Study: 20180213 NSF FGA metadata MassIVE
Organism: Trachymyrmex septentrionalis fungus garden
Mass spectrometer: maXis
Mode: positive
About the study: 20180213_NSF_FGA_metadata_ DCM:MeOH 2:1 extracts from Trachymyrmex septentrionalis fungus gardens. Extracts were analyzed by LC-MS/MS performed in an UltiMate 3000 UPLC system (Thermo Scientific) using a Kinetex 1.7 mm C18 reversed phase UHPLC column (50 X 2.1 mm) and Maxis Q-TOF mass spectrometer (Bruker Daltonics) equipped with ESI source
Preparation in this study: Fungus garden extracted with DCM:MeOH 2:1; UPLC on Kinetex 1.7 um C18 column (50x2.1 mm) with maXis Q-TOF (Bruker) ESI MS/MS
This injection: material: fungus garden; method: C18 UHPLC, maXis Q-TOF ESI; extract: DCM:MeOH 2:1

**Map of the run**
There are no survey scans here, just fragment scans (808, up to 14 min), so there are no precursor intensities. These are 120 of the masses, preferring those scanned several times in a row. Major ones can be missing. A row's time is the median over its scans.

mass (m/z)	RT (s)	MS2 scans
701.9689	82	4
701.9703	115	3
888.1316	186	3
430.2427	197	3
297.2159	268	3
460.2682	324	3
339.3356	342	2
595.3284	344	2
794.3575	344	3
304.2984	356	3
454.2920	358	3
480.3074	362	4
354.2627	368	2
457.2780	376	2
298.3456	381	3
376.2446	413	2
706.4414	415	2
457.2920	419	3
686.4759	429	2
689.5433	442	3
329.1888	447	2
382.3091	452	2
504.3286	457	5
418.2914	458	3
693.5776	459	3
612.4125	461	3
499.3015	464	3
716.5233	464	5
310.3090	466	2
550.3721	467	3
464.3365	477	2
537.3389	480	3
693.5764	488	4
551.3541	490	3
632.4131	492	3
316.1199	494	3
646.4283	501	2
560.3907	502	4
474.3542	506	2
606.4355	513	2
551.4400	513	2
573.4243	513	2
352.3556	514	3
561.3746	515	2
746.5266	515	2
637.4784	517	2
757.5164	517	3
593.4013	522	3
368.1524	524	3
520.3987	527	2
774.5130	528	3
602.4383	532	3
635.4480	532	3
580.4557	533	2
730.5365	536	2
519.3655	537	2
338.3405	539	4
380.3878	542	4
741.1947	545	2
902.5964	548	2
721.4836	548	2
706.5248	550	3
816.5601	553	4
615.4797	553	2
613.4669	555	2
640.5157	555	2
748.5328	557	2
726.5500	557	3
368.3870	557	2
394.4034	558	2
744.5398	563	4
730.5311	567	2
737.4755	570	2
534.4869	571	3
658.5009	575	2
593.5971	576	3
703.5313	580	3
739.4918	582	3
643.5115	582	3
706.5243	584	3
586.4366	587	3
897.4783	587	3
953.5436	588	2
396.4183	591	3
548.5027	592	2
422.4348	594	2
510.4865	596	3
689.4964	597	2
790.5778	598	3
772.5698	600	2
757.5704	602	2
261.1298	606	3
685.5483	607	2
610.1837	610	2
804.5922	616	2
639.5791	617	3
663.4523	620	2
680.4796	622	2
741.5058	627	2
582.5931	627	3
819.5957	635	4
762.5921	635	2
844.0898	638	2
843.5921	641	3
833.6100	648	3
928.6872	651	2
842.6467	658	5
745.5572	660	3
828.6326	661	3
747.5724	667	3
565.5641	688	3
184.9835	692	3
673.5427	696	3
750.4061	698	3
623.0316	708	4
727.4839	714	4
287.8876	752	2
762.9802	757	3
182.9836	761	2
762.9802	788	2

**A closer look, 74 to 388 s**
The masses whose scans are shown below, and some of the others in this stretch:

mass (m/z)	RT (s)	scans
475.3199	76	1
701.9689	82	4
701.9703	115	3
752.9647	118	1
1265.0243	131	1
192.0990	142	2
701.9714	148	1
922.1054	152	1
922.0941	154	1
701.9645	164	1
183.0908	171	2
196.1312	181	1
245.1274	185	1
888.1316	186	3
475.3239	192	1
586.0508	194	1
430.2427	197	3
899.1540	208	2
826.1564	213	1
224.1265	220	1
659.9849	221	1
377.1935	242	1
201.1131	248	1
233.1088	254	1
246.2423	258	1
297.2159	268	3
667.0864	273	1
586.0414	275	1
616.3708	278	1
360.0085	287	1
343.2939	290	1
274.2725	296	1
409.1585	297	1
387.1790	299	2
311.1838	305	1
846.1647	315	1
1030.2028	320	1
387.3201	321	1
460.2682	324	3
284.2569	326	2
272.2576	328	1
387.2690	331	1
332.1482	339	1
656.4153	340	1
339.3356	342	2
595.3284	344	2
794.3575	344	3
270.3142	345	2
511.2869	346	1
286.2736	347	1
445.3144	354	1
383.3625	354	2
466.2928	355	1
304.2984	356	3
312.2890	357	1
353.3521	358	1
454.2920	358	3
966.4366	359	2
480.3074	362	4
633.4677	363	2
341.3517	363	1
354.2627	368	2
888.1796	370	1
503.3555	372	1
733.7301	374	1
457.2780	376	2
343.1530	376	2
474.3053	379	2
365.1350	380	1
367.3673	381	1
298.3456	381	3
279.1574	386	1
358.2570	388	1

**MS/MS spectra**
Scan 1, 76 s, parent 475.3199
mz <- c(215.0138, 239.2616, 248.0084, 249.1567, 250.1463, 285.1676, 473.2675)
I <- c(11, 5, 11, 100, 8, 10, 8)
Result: Ranked ion formulas (unconfirmed): C24H47N2O5S+ 0.09.

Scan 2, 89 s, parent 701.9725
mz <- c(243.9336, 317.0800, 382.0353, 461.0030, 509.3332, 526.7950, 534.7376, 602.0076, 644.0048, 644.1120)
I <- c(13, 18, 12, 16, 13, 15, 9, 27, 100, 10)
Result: Formula only (level 4): C20H23BrFNO18, [M+K]+.

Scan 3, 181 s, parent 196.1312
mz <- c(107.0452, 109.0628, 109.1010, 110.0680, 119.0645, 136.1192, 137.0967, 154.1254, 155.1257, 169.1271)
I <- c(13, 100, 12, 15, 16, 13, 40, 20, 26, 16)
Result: The ion is C11H18NO2+. A better scan would help confirm this. Much of the strong signal is not assigned to this ion.

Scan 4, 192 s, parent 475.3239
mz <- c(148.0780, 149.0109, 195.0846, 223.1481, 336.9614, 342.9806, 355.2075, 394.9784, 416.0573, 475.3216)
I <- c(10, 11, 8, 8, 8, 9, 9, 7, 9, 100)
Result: The ion is C24H44N4NaO4+. This ion alone may not settle the call.

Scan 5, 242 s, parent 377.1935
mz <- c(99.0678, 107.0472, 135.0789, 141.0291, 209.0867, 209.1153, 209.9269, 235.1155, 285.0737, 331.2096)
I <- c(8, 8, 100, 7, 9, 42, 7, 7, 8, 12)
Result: Assigned product ions: 209.1153 C12H17O3+, 135.0789 C9H11O+. [M+H]+ of C21H28O6, probably Bisphenol A bis(2,3-dihydroxypropyl) ether, CC(C)(c1ccc(OCC(O)CO)cc1)c1ccc(OCC(O)CO)cc1.
Possible structures for C21H28O6 [M+H]+ (probability): Bisphenol A bis(2,3-dihydroxypropyl) ether, CC(C)(c1ccc(OCC(O)CO)cc1)c1ccc(OCC(O)CO)cc1 (0.85); none of these (0.15)

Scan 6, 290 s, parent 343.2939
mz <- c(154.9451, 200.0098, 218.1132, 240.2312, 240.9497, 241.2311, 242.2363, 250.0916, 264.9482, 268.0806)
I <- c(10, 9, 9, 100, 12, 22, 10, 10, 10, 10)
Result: Best ion formula, uncertain: C19H39N2O3+. This spectrum alone may not be enough to confirm it.

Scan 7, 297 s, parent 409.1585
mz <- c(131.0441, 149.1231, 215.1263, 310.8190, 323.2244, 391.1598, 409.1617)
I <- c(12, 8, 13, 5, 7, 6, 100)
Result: Best ion formula, uncertain: C22H26NaO6+. This ion alone may not settle the call.

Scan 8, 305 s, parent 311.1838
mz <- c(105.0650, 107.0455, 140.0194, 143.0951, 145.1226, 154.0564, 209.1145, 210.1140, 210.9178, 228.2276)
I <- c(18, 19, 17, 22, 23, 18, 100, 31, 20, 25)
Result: Best ion formula, uncertain: C17H27O5+. This spectrum alone may not be enough to confirm it. Much of the strong signal is not assigned to this ion.

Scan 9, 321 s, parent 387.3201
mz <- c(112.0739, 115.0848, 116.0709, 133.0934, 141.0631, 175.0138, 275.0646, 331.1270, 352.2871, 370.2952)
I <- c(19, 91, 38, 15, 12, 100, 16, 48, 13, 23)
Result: Neutral losses: NH3 to 370.2952. Fragment formulas: 370.2952 C21H40NO4+, 116.0709 C5H10NO2+. Best ion formula, uncertain: C21H43N2O4+.

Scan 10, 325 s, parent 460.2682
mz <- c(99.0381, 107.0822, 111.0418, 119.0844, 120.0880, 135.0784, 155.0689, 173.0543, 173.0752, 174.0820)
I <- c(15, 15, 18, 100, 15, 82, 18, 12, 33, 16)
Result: [M+Na]+ of C25H35N5O2, probably N=C(N)c1ccc(OCCCC2CCN(CCCOc3ccc(C(=N)N)cc3)CC2)cc1.
Possible structures for C25H35N5O2 [M+Na]+ (probability): N=C(N)c1ccc(OCCCC2CCN(CCCOc3ccc(C(=N)N)cc3)CC2)cc1 (0.80); none of these (0.20)

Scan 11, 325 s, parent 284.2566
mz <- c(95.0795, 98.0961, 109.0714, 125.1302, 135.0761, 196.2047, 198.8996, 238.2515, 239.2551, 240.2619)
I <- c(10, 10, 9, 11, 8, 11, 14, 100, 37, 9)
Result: Neutral losses: CH2O2 to 238.2515. Best ion formula, uncertain: C17H34NO2+.

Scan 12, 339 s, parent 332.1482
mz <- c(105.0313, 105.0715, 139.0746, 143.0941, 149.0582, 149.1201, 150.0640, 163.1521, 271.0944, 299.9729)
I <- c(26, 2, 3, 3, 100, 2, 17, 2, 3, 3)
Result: [M+NH4]+ of C18H18O5: Diethylene glycol dibenzoate, O=C(OCCOCCOC(=O)c1ccccc1)c1ccccc1. Class: Benzene and substituted derivatives.
Possible structures for C18H18O5 [M+NH4]+ (probability): Diethylene glycol dibenzoate, O=C(OCCOCCOC(=O)c1ccccc1)c1ccccc1 (0.97); none of these (0.03)

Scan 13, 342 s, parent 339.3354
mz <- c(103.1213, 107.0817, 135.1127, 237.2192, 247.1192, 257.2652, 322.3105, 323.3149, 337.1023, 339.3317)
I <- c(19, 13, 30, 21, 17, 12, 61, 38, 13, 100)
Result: Neutral losses: NH3 to 322.3105.

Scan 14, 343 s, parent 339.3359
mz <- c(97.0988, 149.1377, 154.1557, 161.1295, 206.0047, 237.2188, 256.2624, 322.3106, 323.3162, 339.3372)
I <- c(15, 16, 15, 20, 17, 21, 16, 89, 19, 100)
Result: Neutral losses: NH3 to 322.3106. Probably FA 17:1 amide of putrescine, C21H42N2O, as [M+H]+.

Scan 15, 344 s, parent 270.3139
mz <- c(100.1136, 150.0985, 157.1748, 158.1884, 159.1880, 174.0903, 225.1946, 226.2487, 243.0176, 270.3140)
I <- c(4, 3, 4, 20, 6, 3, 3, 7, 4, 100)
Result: Best ion formula, uncertain: C18H40N+. A better scan would help confirm this.

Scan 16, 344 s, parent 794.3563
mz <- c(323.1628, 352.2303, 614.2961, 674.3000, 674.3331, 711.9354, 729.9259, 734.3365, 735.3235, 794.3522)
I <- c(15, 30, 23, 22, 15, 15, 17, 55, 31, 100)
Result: Neutral losses: C2H4O2 to 734.3365, C6H12O6 to 614.2961.

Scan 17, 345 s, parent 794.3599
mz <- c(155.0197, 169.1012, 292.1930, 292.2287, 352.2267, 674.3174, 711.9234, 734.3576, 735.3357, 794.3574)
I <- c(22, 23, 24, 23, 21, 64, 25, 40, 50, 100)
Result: Fragments with one fitting formula: 169.1012 C13H13+.

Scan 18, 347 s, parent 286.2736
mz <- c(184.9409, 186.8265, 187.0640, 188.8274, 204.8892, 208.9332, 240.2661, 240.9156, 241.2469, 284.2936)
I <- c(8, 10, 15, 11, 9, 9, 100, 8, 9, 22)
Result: The ion is C17H36NO2+.

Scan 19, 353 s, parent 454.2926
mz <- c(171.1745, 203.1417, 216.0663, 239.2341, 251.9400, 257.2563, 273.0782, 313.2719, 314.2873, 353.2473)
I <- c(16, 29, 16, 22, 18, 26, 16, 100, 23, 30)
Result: Lipid: LPE 16:0 (C21H44NO7P, [M+H]+).

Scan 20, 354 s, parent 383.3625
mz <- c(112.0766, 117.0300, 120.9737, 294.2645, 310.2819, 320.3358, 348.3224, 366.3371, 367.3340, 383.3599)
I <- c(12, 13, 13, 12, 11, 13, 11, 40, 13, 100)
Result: Neutral losses: NH3 to 366.3371. Best ion formula, uncertain: C23H47N2O2+.

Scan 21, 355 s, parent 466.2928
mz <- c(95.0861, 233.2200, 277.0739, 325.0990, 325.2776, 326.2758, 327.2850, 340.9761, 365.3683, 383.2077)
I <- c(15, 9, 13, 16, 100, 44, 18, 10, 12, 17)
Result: Best ion formula, uncertain: C22H45NO7P+. Much of the strong signal is not assigned to this ion.

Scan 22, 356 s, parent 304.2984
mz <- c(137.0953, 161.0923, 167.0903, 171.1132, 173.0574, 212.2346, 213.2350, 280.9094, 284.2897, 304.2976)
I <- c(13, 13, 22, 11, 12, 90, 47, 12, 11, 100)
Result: Best ion formula, uncertain: C21H38N+. Much of the strong signal is not assigned to this ion.

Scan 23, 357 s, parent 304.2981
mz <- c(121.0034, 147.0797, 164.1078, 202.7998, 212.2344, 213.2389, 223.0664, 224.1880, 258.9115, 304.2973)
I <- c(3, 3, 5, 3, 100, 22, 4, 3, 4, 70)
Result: The ion is C21H38N+. A better scan would help confirm this. Much of the strong signal is not assigned to this ion.

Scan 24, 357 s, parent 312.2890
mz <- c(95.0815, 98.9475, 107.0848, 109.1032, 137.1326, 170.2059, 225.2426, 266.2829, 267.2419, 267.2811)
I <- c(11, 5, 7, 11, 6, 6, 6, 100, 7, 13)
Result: Neutral losses: CH2O2 to 266.2829. Ranked ion formulas (unconfirmed): C19H38NO2+ 0.68. The first would be C19H37NO2 as [M+H]+. Assuming C19H38NO2+: assigned ions: 266.2829 C18H36N+, 137.1326 C10H17+, 107.0848 C8H11+.

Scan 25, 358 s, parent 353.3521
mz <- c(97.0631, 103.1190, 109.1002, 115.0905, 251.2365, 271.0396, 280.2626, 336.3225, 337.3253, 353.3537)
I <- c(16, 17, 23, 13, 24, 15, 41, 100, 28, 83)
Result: Probably FA 18:1 amide of putrescine, C22H44N2O, as [M+H]+.

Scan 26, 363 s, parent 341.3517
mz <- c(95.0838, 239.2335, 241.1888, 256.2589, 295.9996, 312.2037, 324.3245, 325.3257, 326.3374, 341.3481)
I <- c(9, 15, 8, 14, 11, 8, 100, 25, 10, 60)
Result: Neutral losses: NH3 to 324.3245. Ranked ion formulas (unconfirmed): C21H45N2O+ 0.17.

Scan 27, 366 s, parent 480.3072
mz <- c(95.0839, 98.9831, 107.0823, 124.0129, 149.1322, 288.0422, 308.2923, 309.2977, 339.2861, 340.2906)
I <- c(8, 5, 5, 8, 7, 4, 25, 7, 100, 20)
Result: Lipid: LPE 18:1 (C23H46NO7P, [M+H]+). Double-bond position and branching are not determined.

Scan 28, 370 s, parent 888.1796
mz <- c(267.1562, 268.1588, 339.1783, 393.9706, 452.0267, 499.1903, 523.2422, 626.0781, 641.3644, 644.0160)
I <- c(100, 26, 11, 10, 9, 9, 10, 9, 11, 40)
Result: Assigned ions: 644.0160 C26H14NO19+, 267.1562 C15H23O4+. Best ion formula, uncertain: C39H38NO23+.

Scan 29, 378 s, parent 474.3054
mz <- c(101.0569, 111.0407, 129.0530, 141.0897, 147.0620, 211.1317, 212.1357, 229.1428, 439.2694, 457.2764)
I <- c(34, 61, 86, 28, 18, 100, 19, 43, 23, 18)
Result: Ion C24H44NO8+, likely [M+NH4]+ of C24H40O8; structure open.
Possible structures for C24H40O8 [M+NH4]+ (probability): O=C1CCCCC(=O)OCCCCCCOC(=O)CCCCC(=O)OCCCCCCO1 (in silico) (0.21); none of these (0.79)

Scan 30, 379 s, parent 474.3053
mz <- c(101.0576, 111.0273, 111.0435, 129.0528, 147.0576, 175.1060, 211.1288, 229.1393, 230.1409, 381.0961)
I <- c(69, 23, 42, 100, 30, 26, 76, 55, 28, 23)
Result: The ion is C24H44NO8+. A better scan would help confirm this. Much of the strong signal is not assigned to this ion.

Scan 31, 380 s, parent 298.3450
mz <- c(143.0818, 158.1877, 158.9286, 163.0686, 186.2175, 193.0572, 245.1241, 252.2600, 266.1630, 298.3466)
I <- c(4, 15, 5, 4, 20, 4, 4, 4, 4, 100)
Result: Best ion formula, uncertain: C20H44N+. A better scan would help confirm this.

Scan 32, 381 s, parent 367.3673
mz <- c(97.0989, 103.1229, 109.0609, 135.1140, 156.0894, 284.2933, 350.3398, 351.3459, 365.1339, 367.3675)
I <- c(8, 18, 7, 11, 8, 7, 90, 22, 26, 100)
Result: Fragments: 350.3398 C23H44NO+, 284.2933 C18H38NO+, 103.1229 C5H15N2+. Ion C23H47N2O+, likely [M+H]+ of C23H46N2O; structure open. Class: Fatty Acyls.

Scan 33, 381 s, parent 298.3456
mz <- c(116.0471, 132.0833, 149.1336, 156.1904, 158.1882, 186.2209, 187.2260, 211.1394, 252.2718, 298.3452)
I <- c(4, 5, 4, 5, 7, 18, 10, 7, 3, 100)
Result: Best ion formula, uncertain: C20H44N+.

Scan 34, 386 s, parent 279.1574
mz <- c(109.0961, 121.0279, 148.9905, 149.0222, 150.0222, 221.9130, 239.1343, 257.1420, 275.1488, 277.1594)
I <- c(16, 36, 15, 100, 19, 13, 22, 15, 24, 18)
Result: Ion C16H23O4+, likely [M+H]+ of C16H22O4; structure open. Much of the strong signal is not assigned to this ion.

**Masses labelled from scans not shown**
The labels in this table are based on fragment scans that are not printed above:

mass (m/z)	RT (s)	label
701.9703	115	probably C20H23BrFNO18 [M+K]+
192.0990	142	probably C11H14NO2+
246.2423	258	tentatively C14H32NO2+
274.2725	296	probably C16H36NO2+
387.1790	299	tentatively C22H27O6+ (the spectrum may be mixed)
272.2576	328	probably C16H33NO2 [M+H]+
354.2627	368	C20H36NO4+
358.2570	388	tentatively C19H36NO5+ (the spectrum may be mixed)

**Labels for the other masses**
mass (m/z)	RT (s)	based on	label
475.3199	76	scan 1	unlabelled
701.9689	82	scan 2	probably C20H23BrFNO18 [M+K]+
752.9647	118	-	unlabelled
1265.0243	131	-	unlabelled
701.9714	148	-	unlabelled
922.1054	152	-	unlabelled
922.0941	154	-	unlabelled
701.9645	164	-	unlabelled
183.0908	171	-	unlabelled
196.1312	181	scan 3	probably C11H18NO2+ (the spectrum may be mixed)
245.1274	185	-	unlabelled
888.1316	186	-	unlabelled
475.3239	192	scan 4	probably C24H44N4NaO4+
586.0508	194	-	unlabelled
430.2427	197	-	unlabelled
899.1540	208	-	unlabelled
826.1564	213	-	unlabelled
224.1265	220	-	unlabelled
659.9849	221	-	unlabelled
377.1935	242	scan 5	likely Bisphenol A bis(2,3-dihydroxypropyl) ether, C21H28O6 [M+H]+, usually a lab contaminant
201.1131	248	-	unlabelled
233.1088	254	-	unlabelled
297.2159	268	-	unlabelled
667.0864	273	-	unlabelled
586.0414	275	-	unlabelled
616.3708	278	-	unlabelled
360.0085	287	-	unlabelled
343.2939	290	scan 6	tentatively C19H39N2O3+
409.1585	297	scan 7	tentatively C22H26NaO6+
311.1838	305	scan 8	tentatively C17H27O5+ (the spectrum may be mixed)
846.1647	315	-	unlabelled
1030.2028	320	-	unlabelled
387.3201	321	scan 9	tentatively C21H43N2O4+
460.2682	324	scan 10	likely N=C(N)c1ccc(OCCCC2CCN(CCCOc3ccc(C(=N)N)cc3)CC2)cc1, C25H35N5O2 [M+Na]+
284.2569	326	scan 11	tentatively C17H34NO2+
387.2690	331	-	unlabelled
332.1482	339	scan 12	Diethylene glycol dibenzoate, C18H18O5 [M+NH4]+, usually a lab contaminant
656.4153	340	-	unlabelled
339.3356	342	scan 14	likely FA 17:1 amide of putrescine, C21H42N2O [M+H]+
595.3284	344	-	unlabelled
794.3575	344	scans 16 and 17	unlabelled
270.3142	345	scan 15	tentatively C18H40N+
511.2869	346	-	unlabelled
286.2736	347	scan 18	C17H36NO2+
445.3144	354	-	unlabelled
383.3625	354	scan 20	tentatively C23H47N2O2+
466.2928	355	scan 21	tentatively C22H45NO7P+ (the spectrum may be mixed)
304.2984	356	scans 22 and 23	tentatively C21H38N+ (the spectrum may be mixed)
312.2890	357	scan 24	unlabelled
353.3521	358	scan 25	likely FA 18:1 amide of putrescine, C22H44N2O [M+H]+
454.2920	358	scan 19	LPE 16:0, C21H44NO7P [M+H]+
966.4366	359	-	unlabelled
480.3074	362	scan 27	LPE 18:1, C23H46NO7P [M+H]+
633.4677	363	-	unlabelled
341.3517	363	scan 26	unlabelled
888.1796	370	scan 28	tentatively C39H38NO23+
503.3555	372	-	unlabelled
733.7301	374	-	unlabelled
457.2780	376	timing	probably [M+H]+ of the molecule that gives 474.3053 (C24H40O8)
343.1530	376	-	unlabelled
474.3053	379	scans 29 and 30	probably C24H40O8 [M+NH4]+
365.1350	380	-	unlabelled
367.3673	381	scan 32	probably C23H46N2O [M+H]+
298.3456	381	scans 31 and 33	tentatively C20H44N+
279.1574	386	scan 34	probably C16H22O4 [M+H]+ (the spectrum may be mixed)

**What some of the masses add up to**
- At 379 s, 2 masses probably come from one molecule, C24H40O8: 474.3053 [M+NH4]+ and 457.2780 [M+H]+.